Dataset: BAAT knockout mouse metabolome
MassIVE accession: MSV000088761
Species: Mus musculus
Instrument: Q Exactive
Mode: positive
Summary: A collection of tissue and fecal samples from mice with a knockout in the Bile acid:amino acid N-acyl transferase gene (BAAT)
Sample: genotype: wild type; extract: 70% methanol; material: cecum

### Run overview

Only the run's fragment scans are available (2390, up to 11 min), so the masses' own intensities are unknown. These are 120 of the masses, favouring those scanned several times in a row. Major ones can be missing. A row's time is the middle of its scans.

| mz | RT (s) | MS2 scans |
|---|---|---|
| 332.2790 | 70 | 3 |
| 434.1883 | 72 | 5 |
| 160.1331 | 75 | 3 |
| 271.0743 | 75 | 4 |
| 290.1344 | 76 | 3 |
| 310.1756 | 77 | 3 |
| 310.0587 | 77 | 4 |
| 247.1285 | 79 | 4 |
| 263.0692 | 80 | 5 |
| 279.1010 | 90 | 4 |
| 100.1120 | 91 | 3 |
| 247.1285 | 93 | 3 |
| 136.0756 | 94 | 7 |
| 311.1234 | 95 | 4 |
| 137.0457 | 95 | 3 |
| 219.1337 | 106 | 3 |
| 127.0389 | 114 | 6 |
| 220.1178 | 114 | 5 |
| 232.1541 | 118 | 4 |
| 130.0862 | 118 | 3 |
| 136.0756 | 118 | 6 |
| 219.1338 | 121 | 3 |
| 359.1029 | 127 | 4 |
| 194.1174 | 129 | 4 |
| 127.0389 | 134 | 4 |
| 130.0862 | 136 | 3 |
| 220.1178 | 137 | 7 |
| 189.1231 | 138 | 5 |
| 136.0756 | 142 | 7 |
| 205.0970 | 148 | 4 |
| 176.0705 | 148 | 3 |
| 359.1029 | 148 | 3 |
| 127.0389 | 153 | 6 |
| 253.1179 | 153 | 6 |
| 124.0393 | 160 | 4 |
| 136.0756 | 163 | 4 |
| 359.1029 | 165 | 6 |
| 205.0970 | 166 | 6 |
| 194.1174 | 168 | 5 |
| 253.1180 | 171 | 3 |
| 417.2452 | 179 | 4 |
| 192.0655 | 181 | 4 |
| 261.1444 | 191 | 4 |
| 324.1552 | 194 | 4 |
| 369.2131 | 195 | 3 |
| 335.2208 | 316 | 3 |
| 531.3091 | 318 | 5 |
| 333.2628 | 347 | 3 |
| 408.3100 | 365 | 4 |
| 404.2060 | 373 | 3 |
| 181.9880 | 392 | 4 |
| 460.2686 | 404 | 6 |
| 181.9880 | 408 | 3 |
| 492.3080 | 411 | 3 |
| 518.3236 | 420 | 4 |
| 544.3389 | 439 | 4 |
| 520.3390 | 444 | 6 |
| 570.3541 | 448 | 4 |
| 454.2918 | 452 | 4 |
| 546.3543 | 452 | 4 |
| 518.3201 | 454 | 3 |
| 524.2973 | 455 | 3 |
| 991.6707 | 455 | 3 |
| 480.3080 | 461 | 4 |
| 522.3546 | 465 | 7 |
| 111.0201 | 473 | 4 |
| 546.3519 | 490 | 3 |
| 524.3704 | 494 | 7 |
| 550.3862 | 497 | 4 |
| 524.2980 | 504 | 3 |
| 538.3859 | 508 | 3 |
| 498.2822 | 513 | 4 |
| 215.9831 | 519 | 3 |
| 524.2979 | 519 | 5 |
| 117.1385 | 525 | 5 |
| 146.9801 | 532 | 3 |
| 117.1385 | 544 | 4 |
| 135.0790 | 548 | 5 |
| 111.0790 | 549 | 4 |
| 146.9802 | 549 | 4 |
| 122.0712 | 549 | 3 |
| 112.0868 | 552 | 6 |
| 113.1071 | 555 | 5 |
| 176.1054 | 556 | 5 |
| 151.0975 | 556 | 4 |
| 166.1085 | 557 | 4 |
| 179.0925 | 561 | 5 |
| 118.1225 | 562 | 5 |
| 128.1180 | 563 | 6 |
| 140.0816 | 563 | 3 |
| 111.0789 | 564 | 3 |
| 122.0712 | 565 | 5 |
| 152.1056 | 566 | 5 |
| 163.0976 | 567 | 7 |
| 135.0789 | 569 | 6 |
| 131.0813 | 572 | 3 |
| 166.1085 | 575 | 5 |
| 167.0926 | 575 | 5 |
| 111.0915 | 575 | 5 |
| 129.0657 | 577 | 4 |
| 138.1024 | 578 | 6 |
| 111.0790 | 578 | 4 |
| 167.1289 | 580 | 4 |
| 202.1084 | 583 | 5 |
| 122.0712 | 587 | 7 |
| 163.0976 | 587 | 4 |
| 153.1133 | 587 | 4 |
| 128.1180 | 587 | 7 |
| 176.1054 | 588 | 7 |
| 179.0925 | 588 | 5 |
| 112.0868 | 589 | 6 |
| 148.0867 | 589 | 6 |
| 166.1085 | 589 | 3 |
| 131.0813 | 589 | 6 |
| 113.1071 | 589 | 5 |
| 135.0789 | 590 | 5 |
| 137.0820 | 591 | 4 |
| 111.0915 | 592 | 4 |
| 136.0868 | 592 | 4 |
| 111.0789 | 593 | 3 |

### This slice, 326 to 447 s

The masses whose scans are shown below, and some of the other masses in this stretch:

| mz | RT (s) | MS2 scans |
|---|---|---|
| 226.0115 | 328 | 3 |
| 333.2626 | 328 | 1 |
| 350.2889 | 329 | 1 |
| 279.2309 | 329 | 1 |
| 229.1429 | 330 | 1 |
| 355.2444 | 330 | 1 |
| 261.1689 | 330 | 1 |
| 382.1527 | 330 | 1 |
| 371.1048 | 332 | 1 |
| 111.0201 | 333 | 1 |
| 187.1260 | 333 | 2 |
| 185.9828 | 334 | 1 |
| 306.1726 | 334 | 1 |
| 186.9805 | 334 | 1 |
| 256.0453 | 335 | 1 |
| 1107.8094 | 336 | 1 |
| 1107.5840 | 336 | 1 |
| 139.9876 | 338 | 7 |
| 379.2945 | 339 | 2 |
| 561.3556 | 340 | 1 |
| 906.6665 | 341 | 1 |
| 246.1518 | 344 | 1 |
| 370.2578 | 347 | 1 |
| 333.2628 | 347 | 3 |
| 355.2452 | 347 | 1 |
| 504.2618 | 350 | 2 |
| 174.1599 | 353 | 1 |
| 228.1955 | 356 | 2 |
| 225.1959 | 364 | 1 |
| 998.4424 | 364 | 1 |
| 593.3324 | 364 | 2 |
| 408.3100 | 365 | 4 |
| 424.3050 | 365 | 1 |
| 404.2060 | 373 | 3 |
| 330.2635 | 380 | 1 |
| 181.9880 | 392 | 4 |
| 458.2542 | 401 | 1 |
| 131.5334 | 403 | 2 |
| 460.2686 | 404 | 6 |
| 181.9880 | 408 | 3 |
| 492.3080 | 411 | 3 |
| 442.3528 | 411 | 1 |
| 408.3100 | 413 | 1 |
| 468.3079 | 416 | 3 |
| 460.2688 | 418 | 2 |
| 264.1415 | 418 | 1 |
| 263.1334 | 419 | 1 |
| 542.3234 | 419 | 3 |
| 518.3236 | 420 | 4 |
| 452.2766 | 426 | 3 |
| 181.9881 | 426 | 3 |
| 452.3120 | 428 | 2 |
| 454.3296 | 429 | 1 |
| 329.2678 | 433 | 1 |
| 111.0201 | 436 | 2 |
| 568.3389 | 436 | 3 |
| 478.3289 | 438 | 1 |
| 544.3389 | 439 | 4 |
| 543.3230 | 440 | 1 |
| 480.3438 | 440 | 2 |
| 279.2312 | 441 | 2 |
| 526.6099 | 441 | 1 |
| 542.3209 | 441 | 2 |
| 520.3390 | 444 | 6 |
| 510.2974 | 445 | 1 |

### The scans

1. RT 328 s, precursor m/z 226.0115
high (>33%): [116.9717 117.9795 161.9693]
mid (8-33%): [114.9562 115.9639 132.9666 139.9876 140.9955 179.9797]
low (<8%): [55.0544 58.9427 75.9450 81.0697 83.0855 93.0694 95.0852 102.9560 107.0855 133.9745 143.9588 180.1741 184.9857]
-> Reads as inorganic or metal-containing ion. Confidence 0.80.

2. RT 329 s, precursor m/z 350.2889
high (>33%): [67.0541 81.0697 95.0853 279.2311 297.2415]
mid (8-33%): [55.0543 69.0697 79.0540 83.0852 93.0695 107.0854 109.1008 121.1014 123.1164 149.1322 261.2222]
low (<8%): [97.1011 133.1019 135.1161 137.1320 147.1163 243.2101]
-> Ion C18H40NO5+, likely [M+NH4]+ of C18H36O5; structure open. Confidence 0.95. Class: Fatty Acyls.
Candidates for C18H36O5 [M+NH4]+, with the chance of each: Isophloionolic acid, O=C(O)CCCCCCCC(O)C(O)CCCCCCCCO, p=19%; none of these, p=81%
Peaks: 297.2415 C18H33O3+ (2 H2O + NH3 lost); 279.2311 C18H31O2+; 149.1322 C11H17+; 147.1163 C11H15+; 137.1320 C10H17+; 135.1161 C10H15+; 133.1019 C10H13+; 123.1164 C9H15+; 121.1014 C9H13+; 109.1008 C8H13+; 107.0854 C8H11+; 97.1011 C7H13+; 95.0853 C7H11+; 93.0695 C7H9+; 83.0852 C6H11+; 81.0697 C6H9+; 79.0540 C6H7+; 69.0697 C5H9+; 67.0541 C5H7+; 55.0543 C4H7+

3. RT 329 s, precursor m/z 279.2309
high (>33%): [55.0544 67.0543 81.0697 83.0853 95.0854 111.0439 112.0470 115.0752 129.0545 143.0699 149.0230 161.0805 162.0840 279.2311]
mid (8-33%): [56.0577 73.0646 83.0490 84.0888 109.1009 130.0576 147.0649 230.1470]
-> Composition C18H31O2+; not identified further. Confidence 1.00.
Peaks: 279.2311 C18H31O2+ precursor; 115.0752 C6H11O2+; 111.0439 C6H7O2+; 109.1009 C8H13+; 95.0854 C7H11+; 83.0853 C6H11+; 83.0490 C5H7O+; 81.0697 C6H9+; 73.0646 C4H9O+; 67.0543 C5H7+; 55.0544 C4H7+

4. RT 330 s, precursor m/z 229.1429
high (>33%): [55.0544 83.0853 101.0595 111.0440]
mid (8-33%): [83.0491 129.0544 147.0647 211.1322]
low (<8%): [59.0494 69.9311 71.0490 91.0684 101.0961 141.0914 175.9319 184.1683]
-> Composition C12H21O4+; not identified further. Confidence 1.00.
Peaks: 211.1322 C12H19O3+ (H2O lost); 147.0647 C6H11O4+ (C6H10 lost); 141.0914 C8H13O2+ (C4H8O2 lost); 129.0544 C6H9O3+; 111.0440 C6H7O2+; 101.0961 C6H13O+; 101.0595 C5H9O2+; 83.0853 C6H11+; 83.0491 C5H7O+; 71.0490 C4H7O+; 59.0494 C3H7O+; 55.0544 C4H7+

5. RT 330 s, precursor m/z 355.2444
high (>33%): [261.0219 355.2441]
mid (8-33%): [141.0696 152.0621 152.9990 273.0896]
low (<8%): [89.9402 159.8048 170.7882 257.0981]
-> Elutes with scan 2, and together they fit one molecule, C18H36O5, as [M+NH4]+ there and [M+Na]+ here. That would make the ion C18H36NaO5+.

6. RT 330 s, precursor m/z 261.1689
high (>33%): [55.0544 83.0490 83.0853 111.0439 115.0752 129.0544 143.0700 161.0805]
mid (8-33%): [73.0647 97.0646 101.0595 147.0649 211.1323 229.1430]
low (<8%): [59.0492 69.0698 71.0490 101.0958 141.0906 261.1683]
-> Ion C13H25O5+, likely [M+H]+ of C13H24O5; structure open. Confidence 1.00.
Candidates for C13H24O5 [M+H]+, with the chance of each: 6-O-(6-hydroxyhexyl) 1-O-methyl hexanedioate, COC(=O)CCCCC(=O)OCCCCCCO, p=45%; O=C(O)CCCCCC(=O)OCCCCCCO (in silico), p=6%; none of these, p=49%
Peaks: 261.1683 C13H25O5+ precursor; 229.1430 C12H21O4+ (CH4O lost); 211.1323 C12H19O3+; 161.0805 C7H13O4+; 147.0649 C6H11O4+; 143.0700 C7H11O3+; 141.0906 C8H13O2+; 129.0544 C6H9O3+; 115.0752 C6H11O2+; 111.0439 C6H7O2+; 101.0958 C6H13O+; 101.0595 C5H9O2+; 97.0646 C6H9O+; 83.0853 C6H11+; 83.0490 C5H7O+; 73.0647 C4H9O+; 55.0544 C4H7+

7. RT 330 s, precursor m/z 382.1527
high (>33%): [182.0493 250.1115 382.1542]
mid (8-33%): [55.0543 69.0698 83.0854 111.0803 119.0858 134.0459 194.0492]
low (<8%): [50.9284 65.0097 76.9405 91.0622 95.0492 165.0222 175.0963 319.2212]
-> Likely CSc1nc(NCC=C(C)C)c2ncn(C3OC(CO)C(O)C3O)c2n1 (C16H23N5O4S, [M+H]+). Confidence 0.75. Class: Purine nucleosides.
Candidates for C16H23N5O4S [M+H]+, with the chance of each: CSc1nc(NCC=C(C)C)c2ncn(C3OC(CO)C(O)C3O)c2n1, p=75%; none of these, p=25%
Peaks: 382.1542 C16H24N5O4S+ precursor; 250.1115 C11H16N5S+; 194.0492 C7H8N5S+; 182.0493 C6H8N5S+; 175.0963 C8H15O4+; 134.0459 C5H4N5+; 119.0858 C9H11+; 111.0803 C7H11O+; 95.0492 C6H7O+; 83.0854 C6H11+; 69.0698 C5H9+; 55.0543 C4H7+

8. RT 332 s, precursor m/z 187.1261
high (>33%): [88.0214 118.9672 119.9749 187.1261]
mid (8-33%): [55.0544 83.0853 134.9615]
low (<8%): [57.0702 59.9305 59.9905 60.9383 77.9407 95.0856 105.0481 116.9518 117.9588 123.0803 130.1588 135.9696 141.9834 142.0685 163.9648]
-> Likely 3-cyclohexyl-1,1-dimethylthiourea, CN(C)C(=S)NC1CCCCC1 (C9H18N2S, [M+H]+). Confidence 0.73.
Candidates for C9H18N2S [M+H]+, with the chance of each: 3-cyclohexyl-1,1-dimethylthiourea, CN(C)C(=S)NC1CCCCC1, p=73%; none of these, p=27%
Peaks: 187.1261 C9H19N2S+ precursor; 142.0685 C7H12NS+ (C2H7N lost); 88.0214 C3H6NS+ (C6H13N lost); 83.0853 C6H11+; 57.0702 C4H9+; 55.0544 C4H7+

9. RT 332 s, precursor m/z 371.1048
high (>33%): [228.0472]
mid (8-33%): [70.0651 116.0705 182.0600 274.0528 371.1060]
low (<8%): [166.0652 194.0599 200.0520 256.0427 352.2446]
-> Composition C19H19N2O4S+; not identified further. Confidence 0.97. Class: Carboxylic acids and derivatives.
Peaks: 371.1060 C19H19N2O4S+ precursor; 274.0528 C14H12NO3S+ (C5H7NO lost); 228.0472 C13H10NOS+; 182.0600 C12H8NO+; 116.0705 C5H10NO2+; 70.0651 C4H8N+

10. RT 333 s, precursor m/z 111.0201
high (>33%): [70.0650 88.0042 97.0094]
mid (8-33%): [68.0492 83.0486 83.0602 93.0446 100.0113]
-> Not annotated.

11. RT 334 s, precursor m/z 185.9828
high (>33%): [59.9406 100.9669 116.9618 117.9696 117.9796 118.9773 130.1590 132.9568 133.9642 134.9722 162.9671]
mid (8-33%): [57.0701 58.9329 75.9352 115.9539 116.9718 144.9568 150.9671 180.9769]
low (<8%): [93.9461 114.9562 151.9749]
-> Reads as inorganic or metal-containing ion. Confidence 0.80.

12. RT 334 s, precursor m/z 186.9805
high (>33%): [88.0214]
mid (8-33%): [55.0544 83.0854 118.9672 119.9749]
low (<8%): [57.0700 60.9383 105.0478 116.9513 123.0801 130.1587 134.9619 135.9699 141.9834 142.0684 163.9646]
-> Reads as inorganic or metal-containing ion. This scan alone may not settle the call. Confidence 0.77.

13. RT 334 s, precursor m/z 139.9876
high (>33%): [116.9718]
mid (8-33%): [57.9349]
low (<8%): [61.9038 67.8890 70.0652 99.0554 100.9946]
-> Reads as inorganic or metal-containing ion. This scan alone may not settle the call. Confidence 0.78.

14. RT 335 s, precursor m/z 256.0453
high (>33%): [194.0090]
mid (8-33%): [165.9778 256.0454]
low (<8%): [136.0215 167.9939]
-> Likely 2-[2-(1,3-benzothiazol-2-ylsulfanyl)ethoxy]ethanol, OCCOCCSc1nc2ccccc2s1 (C11H13NO2S2, [M+H]+). Confidence 0.79. Class: Benzothiazoles.
Candidates for C11H13NO2S2 [M+H]+, with the chance of each: 2-[2-(1,3-benzothiazol-2-ylsulfanyl)ethoxy]ethanol, OCCOCCSc1nc2ccccc2s1, p=79%; none of these, p=21%
Peaks: 256.0454 C11H14NO2S2+ precursor; 194.0090 C9H8NS2+ (C2H6O2 lost); 165.9778 C7H4NS2+ (C4H10O2 lost); 136.0215 C7H6NS+

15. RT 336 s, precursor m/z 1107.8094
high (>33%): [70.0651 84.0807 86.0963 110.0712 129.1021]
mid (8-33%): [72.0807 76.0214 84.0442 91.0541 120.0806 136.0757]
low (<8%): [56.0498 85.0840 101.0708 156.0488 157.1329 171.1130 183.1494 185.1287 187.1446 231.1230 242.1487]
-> Fragments with one fitting formula: 136.0757 C8H10NO+, 129.1021 C6H13N2O+, 120.0806 C8H10N+, 110.0712 C5H8N3+, 101.0708 C4H9N2O+, 91.0541 C7H7+, 86.0963 C5H12N+, 84.0807 C5H10N+, 84.0442 C4H6NO+, 72.0807 C4H10N+, 70.0651 C4H8N+, 56.0498 C3H6N+.

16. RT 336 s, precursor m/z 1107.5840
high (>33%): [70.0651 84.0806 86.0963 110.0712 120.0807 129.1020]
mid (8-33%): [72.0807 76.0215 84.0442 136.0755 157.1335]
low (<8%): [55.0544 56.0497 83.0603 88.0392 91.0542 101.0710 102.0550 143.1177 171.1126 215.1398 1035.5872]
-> Fragments with one fitting formula: 171.1126 C8H15N2O2+, 157.1335 C8H17N2O+, 136.0755 C8H10NO+, 129.1020 C6H13N2O+, 120.0807 C8H10N+, 110.0712 C5H8N3+, 102.0550 C4H8NO2+, 101.0710 C4H9N2O+, 91.0542 C7H7+, 88.0392 C3H6NO2+, 86.0963 C5H12N+, 84.0806 C5H10N+, 84.0442 C4H6NO+, 83.0603 C4H7N2+, 72.0807 C4H10N+, 70.0651 C4H8N+, 56.0497 C3H6N+, 55.0544 C4H7+.

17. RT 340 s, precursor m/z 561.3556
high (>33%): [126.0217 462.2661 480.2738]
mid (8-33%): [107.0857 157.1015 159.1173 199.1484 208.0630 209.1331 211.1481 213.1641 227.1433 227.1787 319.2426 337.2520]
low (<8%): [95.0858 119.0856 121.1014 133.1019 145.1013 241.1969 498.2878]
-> Ion C28H53N2O7S+, likely [M+NH4]+ of C28H49NO7S; structure open. Confidence 0.84. Class: Steroids and steroid derivatives.
Candidates for C28H49NO7S [M+NH4]+, with the chance of each: CCOC1CCC2(C)C(C1)CC(O)C1C2CC(O)C2(C)C(C(C)CCC(=O)NCCS(=O)(=O)O)CCC12 (in silico), p=7%; CCOC1CC2CC(O)CCC2(C)C2CC(O)C3(C)C(C(C)CCC(=O)NCCS(=O)(=O)O)CCC3C12 (in silico), p=6%; none of these, p=87%
Peaks: 498.2878 C26H44NO6S+; 462.2661 C26H40NO4S+; 337.2520 C16H37N2O3S+; 227.1787 C17H23+; 227.1433 C16H19O+; 213.1641 C16H21+; 211.1481 C16H19+; 209.1331 C16H17+; 208.0630 C7H14NO4S+; 199.1484 C15H19+; 159.1173 C12H15+; 157.1015 C12H13+; 145.1013 C11H13+; 133.1019 C10H13+; 126.0217 C2H8NO3S+; 121.1014 C9H13+; 119.0856 C9H11+; 107.0857 C8H11+; 95.0858 C7H11+

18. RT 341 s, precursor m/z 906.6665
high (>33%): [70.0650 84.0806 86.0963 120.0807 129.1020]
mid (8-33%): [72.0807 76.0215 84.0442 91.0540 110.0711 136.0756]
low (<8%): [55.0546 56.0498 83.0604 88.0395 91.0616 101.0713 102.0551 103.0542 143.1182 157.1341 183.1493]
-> Fragments with one fitting formula: 143.1182 C7H15N2O+, 136.0756 C8H10NO+, 129.1020 C6H13N2O+, 120.0807 C8H10N+, 110.0711 C5H8N3+, 103.0542 C8H7+, 101.0713 C4H9N2O+, 91.0540 C7H7+, 88.0395 C3H6NO2+, 86.0963 C5H12N+, 84.0806 C5H10N+, 84.0442 C4H6NO+, 83.0604 C4H7N2+, 72.0807 C4H10N+, 70.0650 C4H8N+, 56.0498 C3H6N+, 55.0546 C4H7+.

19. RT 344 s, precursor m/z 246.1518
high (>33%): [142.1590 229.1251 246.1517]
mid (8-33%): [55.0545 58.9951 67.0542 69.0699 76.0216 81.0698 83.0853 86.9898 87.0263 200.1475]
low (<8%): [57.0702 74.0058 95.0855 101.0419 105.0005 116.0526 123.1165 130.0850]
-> Likely 2-octyl-1,3-thiazolidine-4-carboxylic acid, CCCCCCCCC1NC(C(=O)O)CS1 (C12H23NO2S, [M+H]+). Confidence 0.70. Class: Carboxylic acids and derivatives.
Candidates for C12H23NO2S [M+H]+, with the chance of each: 2-octyl-1,3-thiazolidine-4-carboxylic acid, CCCCCCCCC1NC(C(=O)O)CS1, p=70%; none of these, p=30%
Peaks: 246.1517 C12H24NO2S+ precursor; 229.1251 C12H21O2S+ (NH3 lost); 142.1590 C9H20N+; 123.1165 C9H15+; 116.0526 C5H10NS+; 105.0005 C3H5O2S+; 101.0419 C5H9S+; 95.0855 C7H11+; 87.0263 C4H7S+; 86.9898 C3H3OS+; 83.0853 C6H11+; 81.0698 C6H9+; 76.0216 C2H6NS+; 74.0058 C2H4NS+; 69.0699 C5H9+; 67.0542 C5H7+; 58.9951 C2H3S+; 57.0702 C4H9+; 55.0545 C4H7+

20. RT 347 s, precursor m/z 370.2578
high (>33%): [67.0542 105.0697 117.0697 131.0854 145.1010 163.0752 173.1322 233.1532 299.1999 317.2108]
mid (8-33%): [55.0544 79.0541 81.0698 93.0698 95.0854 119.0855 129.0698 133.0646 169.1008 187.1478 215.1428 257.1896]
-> Composition C20H36NO5+; not identified further. Confidence 1.00. Class: Fatty Acyls.
Peaks: 317.2108 C20H29O3+ (2 H2O + NH3 lost); 299.1999 C20H27O2+; 257.1896 C18H25O+; 187.1478 C14H19+; 173.1322 C13H17+; 169.1008 C13H13+; 163.0752 C10H11O2+; 145.1010 C11H13+; 133.0646 C9H9O+; 131.0854 C10H11+; 129.0698 C10H9+; 119.0855 C9H11+; 117.0697 C9H9+; 105.0697 C8H9+; 95.0854 C7H11+; 93.0698 C7H9+; 81.0698 C6H9+; 79.0541 C6H7+; 67.0542 C5H7+; 55.0544 C4H7+

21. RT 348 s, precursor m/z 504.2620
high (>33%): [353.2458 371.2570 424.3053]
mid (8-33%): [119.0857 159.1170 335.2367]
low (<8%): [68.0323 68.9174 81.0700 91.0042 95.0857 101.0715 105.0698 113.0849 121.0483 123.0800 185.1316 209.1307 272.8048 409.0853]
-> Composition C24H42NO8S+; not identified further. This scan alone may not settle the call. Much of the strong signal is not assigned to this ion.

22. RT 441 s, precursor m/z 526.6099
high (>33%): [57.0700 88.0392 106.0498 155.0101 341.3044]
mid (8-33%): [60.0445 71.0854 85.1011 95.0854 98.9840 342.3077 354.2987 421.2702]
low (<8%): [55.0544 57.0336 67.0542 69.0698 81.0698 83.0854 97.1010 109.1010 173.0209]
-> Fragments with one fitting formula: 109.1010 C8H13+, 106.0498 C3H8NO3+, 97.1010 C7H13+, 95.0854 C7H11+, 88.0392 C3H6NO2+, 85.1011 C6H13+, 83.0854 C6H11+, 81.0698 C6H9+, 71.0854 C5H11+, 69.0698 C5H9+, 67.0542 C5H7+, 60.0445 C2H6NO+, 57.0700 C4H9+, 57.0336 C3H5O+.

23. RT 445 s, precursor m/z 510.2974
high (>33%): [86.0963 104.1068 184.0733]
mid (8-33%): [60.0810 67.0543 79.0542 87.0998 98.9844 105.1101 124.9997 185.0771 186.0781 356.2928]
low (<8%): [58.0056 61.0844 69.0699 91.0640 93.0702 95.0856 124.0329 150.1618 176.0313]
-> Ion formula probably C27H45NO6P+. This ion alone may not settle the call. Confidence 0.86.
Peaks: 184.0733 C5H15NO4P+; 176.0313 C2H11NO6P+; 124.9997 C2H6O4P+; 104.1068 C5H14NO+; 98.9844 H4O4P+; 95.0856 C7H11+; 93.0702 C7H9+; 86.0963 C5H12N+; 79.0542 C6H7+; 69.0699 C5H9+; 67.0543 C5H7+; 60.0810 C3H10N+

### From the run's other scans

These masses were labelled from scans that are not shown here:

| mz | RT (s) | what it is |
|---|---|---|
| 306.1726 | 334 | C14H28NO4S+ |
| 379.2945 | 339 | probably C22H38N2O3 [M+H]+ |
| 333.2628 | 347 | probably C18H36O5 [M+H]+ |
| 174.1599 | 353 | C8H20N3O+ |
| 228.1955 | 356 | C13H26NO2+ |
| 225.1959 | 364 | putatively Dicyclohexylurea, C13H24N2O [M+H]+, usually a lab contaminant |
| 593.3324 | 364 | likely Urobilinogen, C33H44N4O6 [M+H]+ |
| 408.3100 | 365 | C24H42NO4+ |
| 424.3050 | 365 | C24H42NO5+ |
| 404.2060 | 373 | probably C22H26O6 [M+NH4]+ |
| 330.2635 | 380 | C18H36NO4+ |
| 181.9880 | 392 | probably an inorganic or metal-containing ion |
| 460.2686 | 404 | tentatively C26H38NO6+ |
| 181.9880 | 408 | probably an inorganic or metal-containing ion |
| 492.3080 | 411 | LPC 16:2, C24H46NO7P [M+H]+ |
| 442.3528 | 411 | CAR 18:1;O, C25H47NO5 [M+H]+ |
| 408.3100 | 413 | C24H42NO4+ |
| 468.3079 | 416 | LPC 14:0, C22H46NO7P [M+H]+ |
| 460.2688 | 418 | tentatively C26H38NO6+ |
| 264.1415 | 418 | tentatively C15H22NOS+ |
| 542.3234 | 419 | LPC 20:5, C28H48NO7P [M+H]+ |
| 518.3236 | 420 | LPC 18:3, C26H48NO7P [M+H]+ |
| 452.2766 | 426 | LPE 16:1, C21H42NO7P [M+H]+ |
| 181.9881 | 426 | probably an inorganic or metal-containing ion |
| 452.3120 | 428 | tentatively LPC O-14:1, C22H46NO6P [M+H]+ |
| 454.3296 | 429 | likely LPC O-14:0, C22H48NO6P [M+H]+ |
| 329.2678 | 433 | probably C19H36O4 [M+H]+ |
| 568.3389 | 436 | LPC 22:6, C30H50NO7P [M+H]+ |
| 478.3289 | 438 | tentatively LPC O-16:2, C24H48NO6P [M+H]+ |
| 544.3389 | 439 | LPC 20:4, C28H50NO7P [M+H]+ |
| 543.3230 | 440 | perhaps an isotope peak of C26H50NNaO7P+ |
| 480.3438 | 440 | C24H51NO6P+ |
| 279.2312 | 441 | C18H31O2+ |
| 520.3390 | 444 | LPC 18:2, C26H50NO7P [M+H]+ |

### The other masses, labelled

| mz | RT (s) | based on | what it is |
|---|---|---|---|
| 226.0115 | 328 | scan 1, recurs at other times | probably an inorganic or metal-containing ion (perhaps background, or a peak's tail) |
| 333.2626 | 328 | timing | probably [M+H]+ of the molecule that gives 350.2889 (C18H36O5) |
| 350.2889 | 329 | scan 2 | probably C18H36O5 [M+NH4]+ |
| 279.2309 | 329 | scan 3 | C18H31O2+ |
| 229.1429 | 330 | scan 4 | C12H21O4+ |
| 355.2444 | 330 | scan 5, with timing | probably [M+Na]+ of the molecule that gives 350.2889 (C18H36O5) |
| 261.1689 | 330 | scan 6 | probably C13H24O5 [M+H]+ |
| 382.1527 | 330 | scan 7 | likely CSc1nc(NCC=C(C)C)c2ncn(C3OC(CO)C(O)C3O)c2n1, C16H23N5O4S [M+H]+ |
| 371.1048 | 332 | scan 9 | C19H19N2O4S+ |
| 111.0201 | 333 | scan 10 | no label |
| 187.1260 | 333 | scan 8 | likely 3-cyclohexyl-1,1-dimethylthiourea, C9H18N2S [M+H]+ |
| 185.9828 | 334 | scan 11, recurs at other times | probably an inorganic or metal-containing ion (perhaps background, or a peak's tail) |
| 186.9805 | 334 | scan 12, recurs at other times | probably an inorganic or metal-containing ion (perhaps background, or a peak's tail) |
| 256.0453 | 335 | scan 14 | likely 2-[2-(1,3-benzothiazol-2-ylsulfanyl)ethoxy]ethanol, C11H13NO2S2 [M+H]+, usually a lab contaminant |
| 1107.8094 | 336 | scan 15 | no label |
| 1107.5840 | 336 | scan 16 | no label |
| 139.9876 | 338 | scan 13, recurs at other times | probably an inorganic or metal-containing ion (perhaps background, or a peak's tail) |
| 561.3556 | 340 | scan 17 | probably C28H49NO7S [M+NH4]+ |
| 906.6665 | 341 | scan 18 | no label |
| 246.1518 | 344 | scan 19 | likely 2-octyl-1,3-thiazolidine-4-carboxylic acid, C12H23NO2S [M+H]+ |
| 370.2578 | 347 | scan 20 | C20H36NO5+ |
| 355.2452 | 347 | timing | probably [M+Na]+ of the molecule that gives 333.2628 (C18H36O5) |
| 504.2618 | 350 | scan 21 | probably C24H42NO8S+ (the spectrum may be mixed) |
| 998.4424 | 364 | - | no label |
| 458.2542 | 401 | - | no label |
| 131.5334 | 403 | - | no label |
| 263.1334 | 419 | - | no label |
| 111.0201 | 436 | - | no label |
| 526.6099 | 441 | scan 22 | no label |
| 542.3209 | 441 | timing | probably [M+Na]+ of the molecule that gives 520.3390 (LPC 18:2) |
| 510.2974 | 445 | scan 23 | tentatively C27H45NO6P+ |

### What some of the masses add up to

- At 329 s, 3 masses probably come from one molecule, C18H36O5: 350.2889 [M+NH4]+, 333.2626 [M+H]+ and 355.2444 [M+Na]+.
- At 347 s, 2 masses probably come from one molecule, C18H36O5: 333.2628 [M+H]+ and 355.2452 [M+Na]+.
- At 444 s, 2 masses probably come from one molecule, LPC 18:2 (C26H50NO7P): 520.3390 [M+H]+ and 542.3209 [M+Na]+.